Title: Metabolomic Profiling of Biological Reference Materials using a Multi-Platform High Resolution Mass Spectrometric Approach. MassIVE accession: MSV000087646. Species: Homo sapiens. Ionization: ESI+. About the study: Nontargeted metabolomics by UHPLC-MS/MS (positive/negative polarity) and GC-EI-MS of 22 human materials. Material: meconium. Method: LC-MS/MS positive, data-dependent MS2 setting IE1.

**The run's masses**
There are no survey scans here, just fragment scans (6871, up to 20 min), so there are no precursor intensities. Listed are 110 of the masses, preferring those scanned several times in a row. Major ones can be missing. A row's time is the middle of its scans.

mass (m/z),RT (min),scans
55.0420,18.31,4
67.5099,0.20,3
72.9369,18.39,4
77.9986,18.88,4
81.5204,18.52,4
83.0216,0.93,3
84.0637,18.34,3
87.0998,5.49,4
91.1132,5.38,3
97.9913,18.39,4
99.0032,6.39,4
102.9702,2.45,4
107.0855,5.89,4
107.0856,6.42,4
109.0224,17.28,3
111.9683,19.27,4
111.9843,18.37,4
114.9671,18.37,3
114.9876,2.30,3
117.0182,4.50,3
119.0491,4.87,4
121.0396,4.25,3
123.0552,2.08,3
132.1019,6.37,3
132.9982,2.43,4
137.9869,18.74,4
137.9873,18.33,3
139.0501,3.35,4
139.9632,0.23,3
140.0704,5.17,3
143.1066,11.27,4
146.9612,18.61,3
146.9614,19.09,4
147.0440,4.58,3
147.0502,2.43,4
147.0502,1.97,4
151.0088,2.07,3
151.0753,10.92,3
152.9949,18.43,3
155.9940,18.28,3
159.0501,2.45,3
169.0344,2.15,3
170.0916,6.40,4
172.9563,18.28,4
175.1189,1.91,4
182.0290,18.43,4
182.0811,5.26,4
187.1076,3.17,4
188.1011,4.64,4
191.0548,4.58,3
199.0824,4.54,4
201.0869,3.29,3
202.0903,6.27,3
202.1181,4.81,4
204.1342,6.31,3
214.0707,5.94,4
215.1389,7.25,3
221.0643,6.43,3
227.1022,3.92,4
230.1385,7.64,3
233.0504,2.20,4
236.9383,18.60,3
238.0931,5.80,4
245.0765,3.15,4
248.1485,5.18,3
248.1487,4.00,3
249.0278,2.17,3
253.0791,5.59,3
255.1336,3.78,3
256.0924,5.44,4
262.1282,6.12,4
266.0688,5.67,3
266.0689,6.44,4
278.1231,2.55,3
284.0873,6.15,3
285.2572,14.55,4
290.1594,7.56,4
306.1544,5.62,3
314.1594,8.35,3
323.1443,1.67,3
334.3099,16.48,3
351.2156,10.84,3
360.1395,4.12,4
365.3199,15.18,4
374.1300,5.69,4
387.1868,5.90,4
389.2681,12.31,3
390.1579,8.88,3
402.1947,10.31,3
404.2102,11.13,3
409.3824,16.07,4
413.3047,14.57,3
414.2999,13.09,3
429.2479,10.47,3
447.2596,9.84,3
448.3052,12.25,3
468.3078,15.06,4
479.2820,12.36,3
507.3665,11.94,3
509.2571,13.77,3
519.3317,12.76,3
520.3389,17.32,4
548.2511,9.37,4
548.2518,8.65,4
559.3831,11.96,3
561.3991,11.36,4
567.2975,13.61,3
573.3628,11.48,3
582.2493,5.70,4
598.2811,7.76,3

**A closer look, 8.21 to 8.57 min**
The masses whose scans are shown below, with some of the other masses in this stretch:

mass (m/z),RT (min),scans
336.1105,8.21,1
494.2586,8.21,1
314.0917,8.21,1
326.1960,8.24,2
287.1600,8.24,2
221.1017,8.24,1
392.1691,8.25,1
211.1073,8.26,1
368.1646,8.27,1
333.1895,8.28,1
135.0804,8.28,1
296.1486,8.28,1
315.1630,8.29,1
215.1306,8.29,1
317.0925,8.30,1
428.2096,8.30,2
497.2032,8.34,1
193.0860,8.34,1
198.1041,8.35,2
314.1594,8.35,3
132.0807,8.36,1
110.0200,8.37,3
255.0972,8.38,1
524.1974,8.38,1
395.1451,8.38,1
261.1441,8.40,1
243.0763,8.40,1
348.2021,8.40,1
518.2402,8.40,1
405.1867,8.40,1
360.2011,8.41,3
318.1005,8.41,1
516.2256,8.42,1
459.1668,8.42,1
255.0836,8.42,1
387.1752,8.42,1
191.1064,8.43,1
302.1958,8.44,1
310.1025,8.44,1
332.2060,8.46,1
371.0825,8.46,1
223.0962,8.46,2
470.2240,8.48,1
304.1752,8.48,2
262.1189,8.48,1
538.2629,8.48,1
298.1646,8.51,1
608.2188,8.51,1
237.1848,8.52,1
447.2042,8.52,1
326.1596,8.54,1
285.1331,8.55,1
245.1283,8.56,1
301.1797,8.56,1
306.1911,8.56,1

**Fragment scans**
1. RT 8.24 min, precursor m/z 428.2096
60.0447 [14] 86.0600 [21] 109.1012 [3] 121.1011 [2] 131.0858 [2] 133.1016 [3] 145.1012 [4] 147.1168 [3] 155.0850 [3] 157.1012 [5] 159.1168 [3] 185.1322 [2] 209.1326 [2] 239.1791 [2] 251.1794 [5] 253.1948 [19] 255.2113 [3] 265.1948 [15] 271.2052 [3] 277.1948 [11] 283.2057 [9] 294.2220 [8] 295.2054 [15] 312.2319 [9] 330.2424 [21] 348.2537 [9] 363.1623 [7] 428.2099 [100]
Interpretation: Losses from the precursor: SO3 to 348.2537. Low-mass fragments fit 159.1168 C12H15+, 157.1012 C12H13+, 155.0850 C12H11+, 147.1168 C11H15+, 145.1012 C11H13+, 133.1016 C10H13+, 131.0858 C10H11+, 121.1011 C9H13+, 109.1012 C8H13+, 86.0600 C4H8NO+, 60.0447 C2H6NO+.

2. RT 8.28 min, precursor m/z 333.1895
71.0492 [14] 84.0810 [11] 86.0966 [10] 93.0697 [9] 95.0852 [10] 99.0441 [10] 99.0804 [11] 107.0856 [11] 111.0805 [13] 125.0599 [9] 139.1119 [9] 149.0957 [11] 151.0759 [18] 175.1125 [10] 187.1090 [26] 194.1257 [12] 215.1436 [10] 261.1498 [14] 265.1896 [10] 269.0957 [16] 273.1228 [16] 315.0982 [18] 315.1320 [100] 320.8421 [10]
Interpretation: Low-mass fragments fit 151.0759 C9H11O2+, 149.0957 C10H13O+, 139.1119 C9H15O+, 125.0599 C7H9O2+, 111.0805 C7H11O+, 107.0856 C8H11+, 99.0804 C6H11O+, 99.0441 C5H7O2+, 95.0852 C7H11+, 93.0697 C7H9+, 86.0966 C5H12N+, 84.0810 C5H10N+, 71.0492 C4H7O+.

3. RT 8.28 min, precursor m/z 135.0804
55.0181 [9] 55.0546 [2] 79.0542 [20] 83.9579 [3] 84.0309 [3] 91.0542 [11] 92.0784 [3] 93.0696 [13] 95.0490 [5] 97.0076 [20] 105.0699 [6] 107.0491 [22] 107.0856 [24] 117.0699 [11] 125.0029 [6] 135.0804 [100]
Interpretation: Composition C9H11O+; not identified further. Confidence 1.00.
Assigned peaks: 55.0181 C3H3O+ (C6H8 lost); 55.0546 C4H7+ (C5H4O lost); 79.0542 C6H7+ (C3H4O lost); 91.0542 C7H7+ (C2H4O lost); 93.0696 C7H9+ (C2H2O lost); 95.0490 C6H7O+ (C3H4 lost); 105.0699 C8H9+ (CH2O lost); 107.0491 C7H7O+ (C2H4 lost); 107.0856 C8H11+ (CO lost); 117.0699 C9H9+ (H2O lost); 135.0804 precursor

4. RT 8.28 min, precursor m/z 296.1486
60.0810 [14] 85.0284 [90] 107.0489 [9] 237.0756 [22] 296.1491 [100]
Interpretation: Composition C15H22NO5+; not identified further. Confidence 1.00. Likely class: Fatty Acyls.
Assigned peaks: 60.0810 C3H10N+; 85.0284 C4H5O2+; 107.0489 C7H7O+; 237.0756 C12H13O5+ (C3H9N lost); 296.1491 precursor

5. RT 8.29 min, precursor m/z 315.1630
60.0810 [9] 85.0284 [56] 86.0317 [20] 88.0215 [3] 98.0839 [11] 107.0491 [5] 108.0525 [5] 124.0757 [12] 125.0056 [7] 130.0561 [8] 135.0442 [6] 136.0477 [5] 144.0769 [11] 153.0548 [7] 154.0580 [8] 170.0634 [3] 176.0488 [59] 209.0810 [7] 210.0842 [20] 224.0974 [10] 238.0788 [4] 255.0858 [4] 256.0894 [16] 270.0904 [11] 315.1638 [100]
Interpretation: Tentative composition C15H24NO6+. What was isolated is the M+1 isotope of that ion.

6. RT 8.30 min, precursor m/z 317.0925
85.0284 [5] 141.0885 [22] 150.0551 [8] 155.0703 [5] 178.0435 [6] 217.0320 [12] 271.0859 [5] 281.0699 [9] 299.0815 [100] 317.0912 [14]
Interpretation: Ranked ion formulas (unconfirmed): C19H13N2O3+, score 0.59. Top candidate: [M+H]+ of C19H12N2O3. Under C19H13N2O3+: fragments: 299.0815 C19H11N2O2+, 271.0859 C18H11N2O+, 85.0284 C4H5O2+. Losses from the precursor: H2O to 299.0815.

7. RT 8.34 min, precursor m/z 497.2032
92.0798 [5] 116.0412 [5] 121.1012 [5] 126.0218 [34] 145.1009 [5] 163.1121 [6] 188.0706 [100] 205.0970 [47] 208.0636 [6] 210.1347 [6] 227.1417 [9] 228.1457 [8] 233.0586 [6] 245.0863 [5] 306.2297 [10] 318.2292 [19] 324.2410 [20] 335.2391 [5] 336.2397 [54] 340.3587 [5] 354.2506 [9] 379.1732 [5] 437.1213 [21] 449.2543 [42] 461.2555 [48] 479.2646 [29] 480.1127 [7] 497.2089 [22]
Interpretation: Low-mass fragments fit 163.1121 C11H15O+, 121.1012 C9H13+.

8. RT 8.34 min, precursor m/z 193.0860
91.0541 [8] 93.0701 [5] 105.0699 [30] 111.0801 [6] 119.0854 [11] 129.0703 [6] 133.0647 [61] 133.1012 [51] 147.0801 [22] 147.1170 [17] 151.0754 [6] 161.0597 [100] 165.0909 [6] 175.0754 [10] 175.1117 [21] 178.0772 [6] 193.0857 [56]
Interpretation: Composition C11H13O3+; not identified further. Confidence 1.00.
Assigned peaks: 91.0541 C7H7+; 93.0701 C7H9+; 105.0699 C8H9+ (C3H4O3 lost); 111.0801 C7H11O+ (C4H2O2 lost); 119.0854 C9H11+ (C2H2O3 lost); 129.0703 C10H9+ (CH2O2 + H2O lost); 133.0647 C9H9O+ (C2H4O2 lost); 147.0801 C10H11O+ (CH2O2 lost); 151.0754 C9H11O2+ (C2H2O lost); 161.0597 C10H9O2+ (CH4O lost); 165.0909 C10H13O2+ (CO lost); 175.0754 C11H11O2+ (H2O lost); 193.0857 precursor

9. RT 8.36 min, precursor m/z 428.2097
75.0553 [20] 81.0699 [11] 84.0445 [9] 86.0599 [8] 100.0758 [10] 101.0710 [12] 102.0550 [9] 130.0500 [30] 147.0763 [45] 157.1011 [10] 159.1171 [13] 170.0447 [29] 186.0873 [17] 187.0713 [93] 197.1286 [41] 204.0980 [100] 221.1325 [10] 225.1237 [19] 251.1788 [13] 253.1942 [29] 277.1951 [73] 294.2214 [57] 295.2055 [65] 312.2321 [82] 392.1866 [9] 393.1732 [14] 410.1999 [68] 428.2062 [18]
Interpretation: Losses from the precursor: H2O to 410.1999, H2O + NH3 to 393.1732. Low-mass fragments fit 170.0447 C7H8NO4+, 159.1171 C12H15+, 157.1011 C12H13+, 147.0763 C5H11N2O3+, 130.0500 C5H8NO3+, 102.0550 C4H8NO2+, 101.0710 C4H9N2O+, 100.0758 C5H10NO+, 86.0599 C4H8NO+, 84.0445 C4H6NO+, 81.0699 C6H9+, 75.0553 C2H7N2O+.

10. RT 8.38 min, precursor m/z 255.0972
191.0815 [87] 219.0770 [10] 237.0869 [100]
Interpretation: Composition C11H15N2O5+; not identified further. Confidence 1.00.
Assigned peaks: 191.0815 C10H11N2O2+ (CH2O2 + H2O lost); 219.0770 C11H11N2O3+ (2 H2O lost); 237.0869 C11H13N2O4+ (H2O lost)

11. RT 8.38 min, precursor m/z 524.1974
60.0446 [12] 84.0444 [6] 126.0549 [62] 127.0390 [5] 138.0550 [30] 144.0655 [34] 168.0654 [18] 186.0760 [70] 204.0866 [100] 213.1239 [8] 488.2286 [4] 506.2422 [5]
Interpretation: Tentative composition C21H34NO14+. Confidence 0.84. Likely class: Organooxygen compounds.
Assigned peaks: 60.0446 C2H6NO+; 84.0444 C4H6NO+; 126.0549 C6H8NO2+; 127.0390 C6H7O3+; 138.0550 C7H8NO2+; 144.0655 C6H10NO3+; 168.0654 C8H10NO3+; 186.0760 C8H12NO4+; 204.0866 C8H14NO5+

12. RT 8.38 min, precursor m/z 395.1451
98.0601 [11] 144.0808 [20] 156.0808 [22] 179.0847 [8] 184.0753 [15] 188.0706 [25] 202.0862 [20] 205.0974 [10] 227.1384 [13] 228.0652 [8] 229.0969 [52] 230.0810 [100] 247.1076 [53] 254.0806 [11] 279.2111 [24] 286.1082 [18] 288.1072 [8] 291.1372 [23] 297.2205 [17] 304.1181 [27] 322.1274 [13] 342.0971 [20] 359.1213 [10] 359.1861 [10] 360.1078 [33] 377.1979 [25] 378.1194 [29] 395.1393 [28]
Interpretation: Ion C18H23N2O8+, likely [M+H]+ of C18H22N2O8; structure open. Confidence 0.94.
Assigned peaks: 98.0601 C5H8NO+; 144.0808 C10H10N+; 156.0808 C11H10N+; 179.0847 C14H11+; 184.0753 C12H10NO+; 188.0706 C11H10NO2+; 202.0862 C12H12NO2+; 205.0974 C11H13N2O2+; 227.1384 C11H19N2O3+; 228.0652 C13H10NO3+; 229.0969 C13H13N2O2+; 230.0810 C13H12NO3+; 247.1076 C13H15N2O3+; 254.0806 C15H12NO3+; 286.1082 C16H16NO4+; 288.1072 C12H18NO7+; 304.1181 C16H18NO5+ (C2H5NO3 lost); 322.1274 C16H20NO6+ (C2H3NO2 lost); 342.0971 C18H16NO6+ (2 H2O + NH3 lost); 360.1078 C18H18NO7+ (H2O + NH3 lost); 378.1194 C18H20NO8+ (NH3 lost)

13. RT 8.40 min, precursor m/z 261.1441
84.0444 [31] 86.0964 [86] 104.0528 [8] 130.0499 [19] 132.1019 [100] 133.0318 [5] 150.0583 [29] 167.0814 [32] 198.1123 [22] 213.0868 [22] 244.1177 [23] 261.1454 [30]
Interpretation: Ion C11H21N2O5+, likely [M+H]+ of C11H20N2O5; structure open. Confidence 0.86. Likely class: Carboxylic acids and derivatives. This scan alone may not settle the call.
Assigned peaks: 84.0444 C4H6NO+; 86.0964 C5H12N+; 130.0499 C5H8NO3+; 132.1019 C6H14NO2+; 167.0814 C8H11N2O2+; 198.1123 C10H16NO3+ (CH5NO2 lost); 213.0868 C9H13N2O4+; 244.1177 C11H18NO5+ (NH3 lost); 261.1454 precursor

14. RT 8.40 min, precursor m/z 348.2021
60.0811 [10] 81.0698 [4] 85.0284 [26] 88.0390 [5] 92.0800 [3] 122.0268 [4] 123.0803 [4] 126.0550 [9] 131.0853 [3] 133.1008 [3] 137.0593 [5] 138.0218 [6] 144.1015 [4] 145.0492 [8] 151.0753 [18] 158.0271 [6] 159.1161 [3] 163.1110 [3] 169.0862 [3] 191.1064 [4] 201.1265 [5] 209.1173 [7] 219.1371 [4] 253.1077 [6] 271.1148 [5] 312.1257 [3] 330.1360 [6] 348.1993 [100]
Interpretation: Ranked ion formulas (unconfirmed): C16H30NO7+, score 0.26. Low-mass fragments fit 169.0862 C9H13O3+, 144.1015 C7H14NO2+, 133.1008 C10H13+, 131.0853 C10H11+, 126.0550 C6H8NO2+, 123.0803 C8H11O+, 88.0390 C3H6NO2+, 85.0284 C4H5O2+, 81.0698 C6H9+, 60.0811 C3H10N+. Commonly read as 85.0284 (the acylcarnitine marker), though other structures fit.

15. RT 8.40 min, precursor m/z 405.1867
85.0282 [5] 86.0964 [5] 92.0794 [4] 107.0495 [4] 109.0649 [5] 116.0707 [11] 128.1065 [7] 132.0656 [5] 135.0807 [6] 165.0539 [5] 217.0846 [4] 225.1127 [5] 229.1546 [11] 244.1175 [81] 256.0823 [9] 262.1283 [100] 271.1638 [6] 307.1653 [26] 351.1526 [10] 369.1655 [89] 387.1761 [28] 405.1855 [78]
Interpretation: Ion C17H29N2O9+, likely [M+H]+ of C17H28N2O9; structure open. Confidence 0.91. Likely class: Carboxylic acids and derivatives.
Assigned peaks: 85.0282 C4H5O2+; 86.0964 C5H12N+; 107.0495 C7H7O+; 109.0649 C7H9O+; 116.0707 C5H10NO2+; 128.1065 C7H14NO+; 132.0656 C5H10NO3+; 135.0807 C9H11O+; 165.0539 C9H9O3+; 225.1127 C12H17O4+; 229.1546 C11H21N2O3+; 244.1175 C11H18NO5+; 256.0823 C11H14NO6+; 262.1283 C11H20NO6+; 307.1653 C16H23N2O4+; 369.1655 C17H25N2O7+ (2 H2O lost); 387.1761 C17H27N2O8+ (H2O lost); 405.1855 precursor

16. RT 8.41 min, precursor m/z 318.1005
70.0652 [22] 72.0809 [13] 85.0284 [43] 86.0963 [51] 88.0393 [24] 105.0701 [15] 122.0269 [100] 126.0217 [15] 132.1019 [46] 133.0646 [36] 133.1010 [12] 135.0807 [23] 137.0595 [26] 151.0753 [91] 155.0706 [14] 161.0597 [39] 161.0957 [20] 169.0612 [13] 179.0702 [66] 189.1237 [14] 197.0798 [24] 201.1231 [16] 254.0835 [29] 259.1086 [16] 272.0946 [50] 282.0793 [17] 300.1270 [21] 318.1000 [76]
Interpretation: Ion C13H20NO6S+, likely [M+H]+ of C13H19NO6S; structure open. Confidence 0.88. Likely class: Carboxylic acids and derivatives.
Assigned peaks: 70.0652 C4H8N+; 72.0809 C4H10N+; 85.0284 C4H5O2+; 86.0963 C5H12N+; 88.0393 C3H6NO2+; 105.0701 C8H9+; 122.0269 C3H8NO2S+; 126.0217 C2H8NO3S+; 132.1019 C6H14NO2+; 133.0646 C9H9O+; 133.1010 C10H13+; 135.0807 C9H11O+; 137.0595 C8H9O2+; 151.0753 C9H11O2+; 155.0706 C8H11O3+; 161.0597 C10H9O2+; 161.0957 C11H13O+; 179.0702 C10H11O3+; 254.0835 C12H16NO3S+ (CH2O2 + H2O lost); 272.0946 C12H18NO4S+ (CH2O2 lost); 282.0793 C13H16NO4S+ (2 H2O lost); 318.1000 precursor
Chance of each structure for C13H19NO6S [M+H]+: NC(CSC(C=CCC=CCC(=O)O)CC(=O)O)C(=O)O (in silico), p=0.11; NC(CSC(CC=CC(=O)O)CCC=CC(=O)O)C(=O)O, p=0.05; other, p=0.84

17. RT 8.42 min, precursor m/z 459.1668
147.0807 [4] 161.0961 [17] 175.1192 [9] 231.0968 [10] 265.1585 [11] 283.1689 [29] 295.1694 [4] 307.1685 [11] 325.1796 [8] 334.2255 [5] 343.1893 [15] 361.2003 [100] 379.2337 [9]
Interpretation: Ion C21H31O9S+, likely [M+H]+ of C21H30O9S; structure open. Confidence 0.85. Likely class: Steroids and steroid derivatives.
Assigned peaks: 147.0807 C10H11O+; 161.0961 C11H13O+; 265.1585 C19H21O+; 283.1689 C19H23O2+; 295.1694 C20H23O2+; 361.2003 C21H29O5+ (H2O4S lost)

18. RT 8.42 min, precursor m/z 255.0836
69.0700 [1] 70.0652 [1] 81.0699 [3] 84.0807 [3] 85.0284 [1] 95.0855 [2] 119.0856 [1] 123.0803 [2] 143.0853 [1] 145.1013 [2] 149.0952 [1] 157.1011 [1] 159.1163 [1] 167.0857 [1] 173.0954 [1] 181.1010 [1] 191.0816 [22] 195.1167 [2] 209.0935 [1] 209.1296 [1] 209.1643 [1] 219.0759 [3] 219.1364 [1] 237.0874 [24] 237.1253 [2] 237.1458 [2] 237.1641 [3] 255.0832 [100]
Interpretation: Low-mass fragments fit 157.1011 C12H13+, 143.0853 C11H11+, 123.0803 C8H11O+, 95.0855 C7H11+, 85.0284 C4H5O2+, 84.0807 C5H10N+, 81.0699 C6H9+, 70.0652 C4H8N+.

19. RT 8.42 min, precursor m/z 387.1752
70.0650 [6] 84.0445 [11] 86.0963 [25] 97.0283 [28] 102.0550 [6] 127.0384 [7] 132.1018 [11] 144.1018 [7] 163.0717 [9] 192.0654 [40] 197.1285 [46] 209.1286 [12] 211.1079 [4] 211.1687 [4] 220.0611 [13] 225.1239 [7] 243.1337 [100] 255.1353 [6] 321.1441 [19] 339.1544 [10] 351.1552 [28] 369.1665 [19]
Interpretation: Tentative composition C17H27N2O8+. Confidence 0.64.
Assigned peaks: 70.0650 C4H8N+; 84.0445 C4H6NO+; 86.0963 C5H12N+; 97.0283 C5H5O2+; 102.0550 C4H8NO2+; 127.0384 C6H7O3+; 132.1018 C6H14NO2+; 144.1018 C7H14NO2+; 163.0717 C5H11N2O4+; 192.0654 C10H10NO3+; 197.1285 C10H17N2O2+; 209.1286 C11H17N2O2+; 211.1079 C10H15N2O3+; 211.1687 C13H23O2+; 225.1239 C11H17N2O3+; 243.1337 C11H19N2O4+; 321.1441 C16H21N2O5+; 339.1544 C16H23N2O6+ (CH4O2 lost); 351.1552 C17H23N2O6+ (2 H2O lost); 369.1665 C17H25N2O7+ (H2O lost)

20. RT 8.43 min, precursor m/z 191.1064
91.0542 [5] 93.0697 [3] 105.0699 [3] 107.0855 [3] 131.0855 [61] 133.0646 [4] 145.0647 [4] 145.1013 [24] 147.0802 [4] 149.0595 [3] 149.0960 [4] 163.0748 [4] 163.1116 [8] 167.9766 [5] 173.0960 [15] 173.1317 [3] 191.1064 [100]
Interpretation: Composition C12H15O2+; not identified further. May be an in-source fragment. Confidence 1.00.
Assigned peaks: 91.0542 C7H7+; 93.0697 C7H9+ (C5H6O2 lost); 105.0699 C8H9+ (C4H6O2 lost); 107.0855 C8H11+ (C4H4O2 lost); 131.0855 C10H11+ (C2H4O2 lost); 133.0646 C9H9O+ (C3H6O lost); 145.0647 C10H9O+ (C2H6O lost); 145.1013 C11H13+ (CH2O2 lost); 147.0802 C10H11O+ (C2H4O lost); 149.0595 C9H9O2+ (C3H6 lost); 149.0960 C10H13O+ (C2H2O lost); 163.0748 C10H11O2+ (C2H4 lost); 163.1116 C11H15O+ (CO lost); 173.0960 C12H13O+ (H2O lost); 191.1064 precursor

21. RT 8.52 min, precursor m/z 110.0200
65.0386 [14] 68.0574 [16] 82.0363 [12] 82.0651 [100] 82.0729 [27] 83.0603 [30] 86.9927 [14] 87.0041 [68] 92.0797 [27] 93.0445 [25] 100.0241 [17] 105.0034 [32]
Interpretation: Reads as inorganic or metal-containing ion. This scan alone may not settle the call. Confidence 0.90.

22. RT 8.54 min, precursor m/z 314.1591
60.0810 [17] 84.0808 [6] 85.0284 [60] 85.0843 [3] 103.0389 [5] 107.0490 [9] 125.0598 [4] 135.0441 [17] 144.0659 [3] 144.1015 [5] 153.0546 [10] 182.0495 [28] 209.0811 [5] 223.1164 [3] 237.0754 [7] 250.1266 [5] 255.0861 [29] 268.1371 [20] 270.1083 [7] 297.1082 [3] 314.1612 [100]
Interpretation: Ion C15H24NO6+, likely [M+H]+ of C15H23NO6; structure open. Confidence 0.81. Likely class: Fatty Acyls.
Assigned peaks: 60.0810 C3H10N+; 84.0808 C5H10N+; 85.0284 C4H5O2+; 103.0389 C4H7O3+; 107.0490 C7H7O+; 125.0598 C7H9O2+; 135.0441 C8H7O2+; 144.0659 C6H10NO3+; 144.1015 C7H14NO2+; 153.0546 C8H9O3+; 209.0811 C11H13O4+; 237.0754 C12H13O5+; 255.0861 C12H15O6+ (C3H9N lost); 314.1612 precursor

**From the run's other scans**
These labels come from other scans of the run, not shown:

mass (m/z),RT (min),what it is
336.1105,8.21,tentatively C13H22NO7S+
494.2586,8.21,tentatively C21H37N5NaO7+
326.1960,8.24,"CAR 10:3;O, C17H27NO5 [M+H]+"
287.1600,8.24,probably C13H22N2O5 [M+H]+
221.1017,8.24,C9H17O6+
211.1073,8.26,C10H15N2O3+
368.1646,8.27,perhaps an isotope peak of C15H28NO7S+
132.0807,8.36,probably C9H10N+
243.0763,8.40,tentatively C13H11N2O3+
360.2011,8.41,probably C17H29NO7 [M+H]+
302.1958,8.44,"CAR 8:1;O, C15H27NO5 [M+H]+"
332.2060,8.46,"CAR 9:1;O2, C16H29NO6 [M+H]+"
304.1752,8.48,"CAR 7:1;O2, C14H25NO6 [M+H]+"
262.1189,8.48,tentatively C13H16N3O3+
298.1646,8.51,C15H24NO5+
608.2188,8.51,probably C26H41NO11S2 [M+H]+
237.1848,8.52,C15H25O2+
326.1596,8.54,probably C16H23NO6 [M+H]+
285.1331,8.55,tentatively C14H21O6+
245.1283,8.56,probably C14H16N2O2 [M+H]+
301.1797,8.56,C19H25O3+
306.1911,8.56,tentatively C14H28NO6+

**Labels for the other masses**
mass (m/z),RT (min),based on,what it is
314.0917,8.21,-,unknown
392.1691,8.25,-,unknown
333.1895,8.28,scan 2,unknown
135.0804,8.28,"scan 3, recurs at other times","C9H11O+ (perhaps background, or a peak's tail)"
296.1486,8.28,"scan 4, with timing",probably [M+H-H2O]+ of the molecule that gives 314.1594 (C15H23NO6)
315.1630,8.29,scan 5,perhaps an isotope peak of C15H24NO6+
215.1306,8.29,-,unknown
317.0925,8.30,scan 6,unknown
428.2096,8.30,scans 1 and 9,unknown
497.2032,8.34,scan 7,unknown
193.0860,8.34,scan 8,C11H13O3+
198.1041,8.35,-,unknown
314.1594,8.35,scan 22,probably C15H23NO6 [M+H]+
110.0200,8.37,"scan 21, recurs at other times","probably an inorganic or metal-containing ion (perhaps background, or a peak's tail)"
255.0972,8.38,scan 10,C11H15N2O5+
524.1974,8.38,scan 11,tentatively C21H34NO14+
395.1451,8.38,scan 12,probably C18H22N2O8 [M+H]+
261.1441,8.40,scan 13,probably C11H20N2O5 [M+H]+
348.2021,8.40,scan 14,unknown
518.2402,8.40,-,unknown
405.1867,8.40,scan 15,probably C17H28N2O9 [M+H]+
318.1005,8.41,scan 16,probably C13H19NO6S [M+H]+
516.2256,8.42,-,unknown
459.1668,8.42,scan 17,probably C21H30O9S [M+H]+
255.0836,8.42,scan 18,unknown
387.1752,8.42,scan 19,tentatively C17H27N2O8+
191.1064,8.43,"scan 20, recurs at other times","C12H15O2+ (perhaps background, or a peak's tail)"
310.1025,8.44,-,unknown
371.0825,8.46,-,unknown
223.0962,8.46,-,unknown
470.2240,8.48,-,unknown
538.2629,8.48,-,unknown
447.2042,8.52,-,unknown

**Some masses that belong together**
- At 8.35 min, 2 masses probably come from one molecule, C15H23NO6: 314.1594 [M+H]+ and 296.1486 [M+H-H2O]+.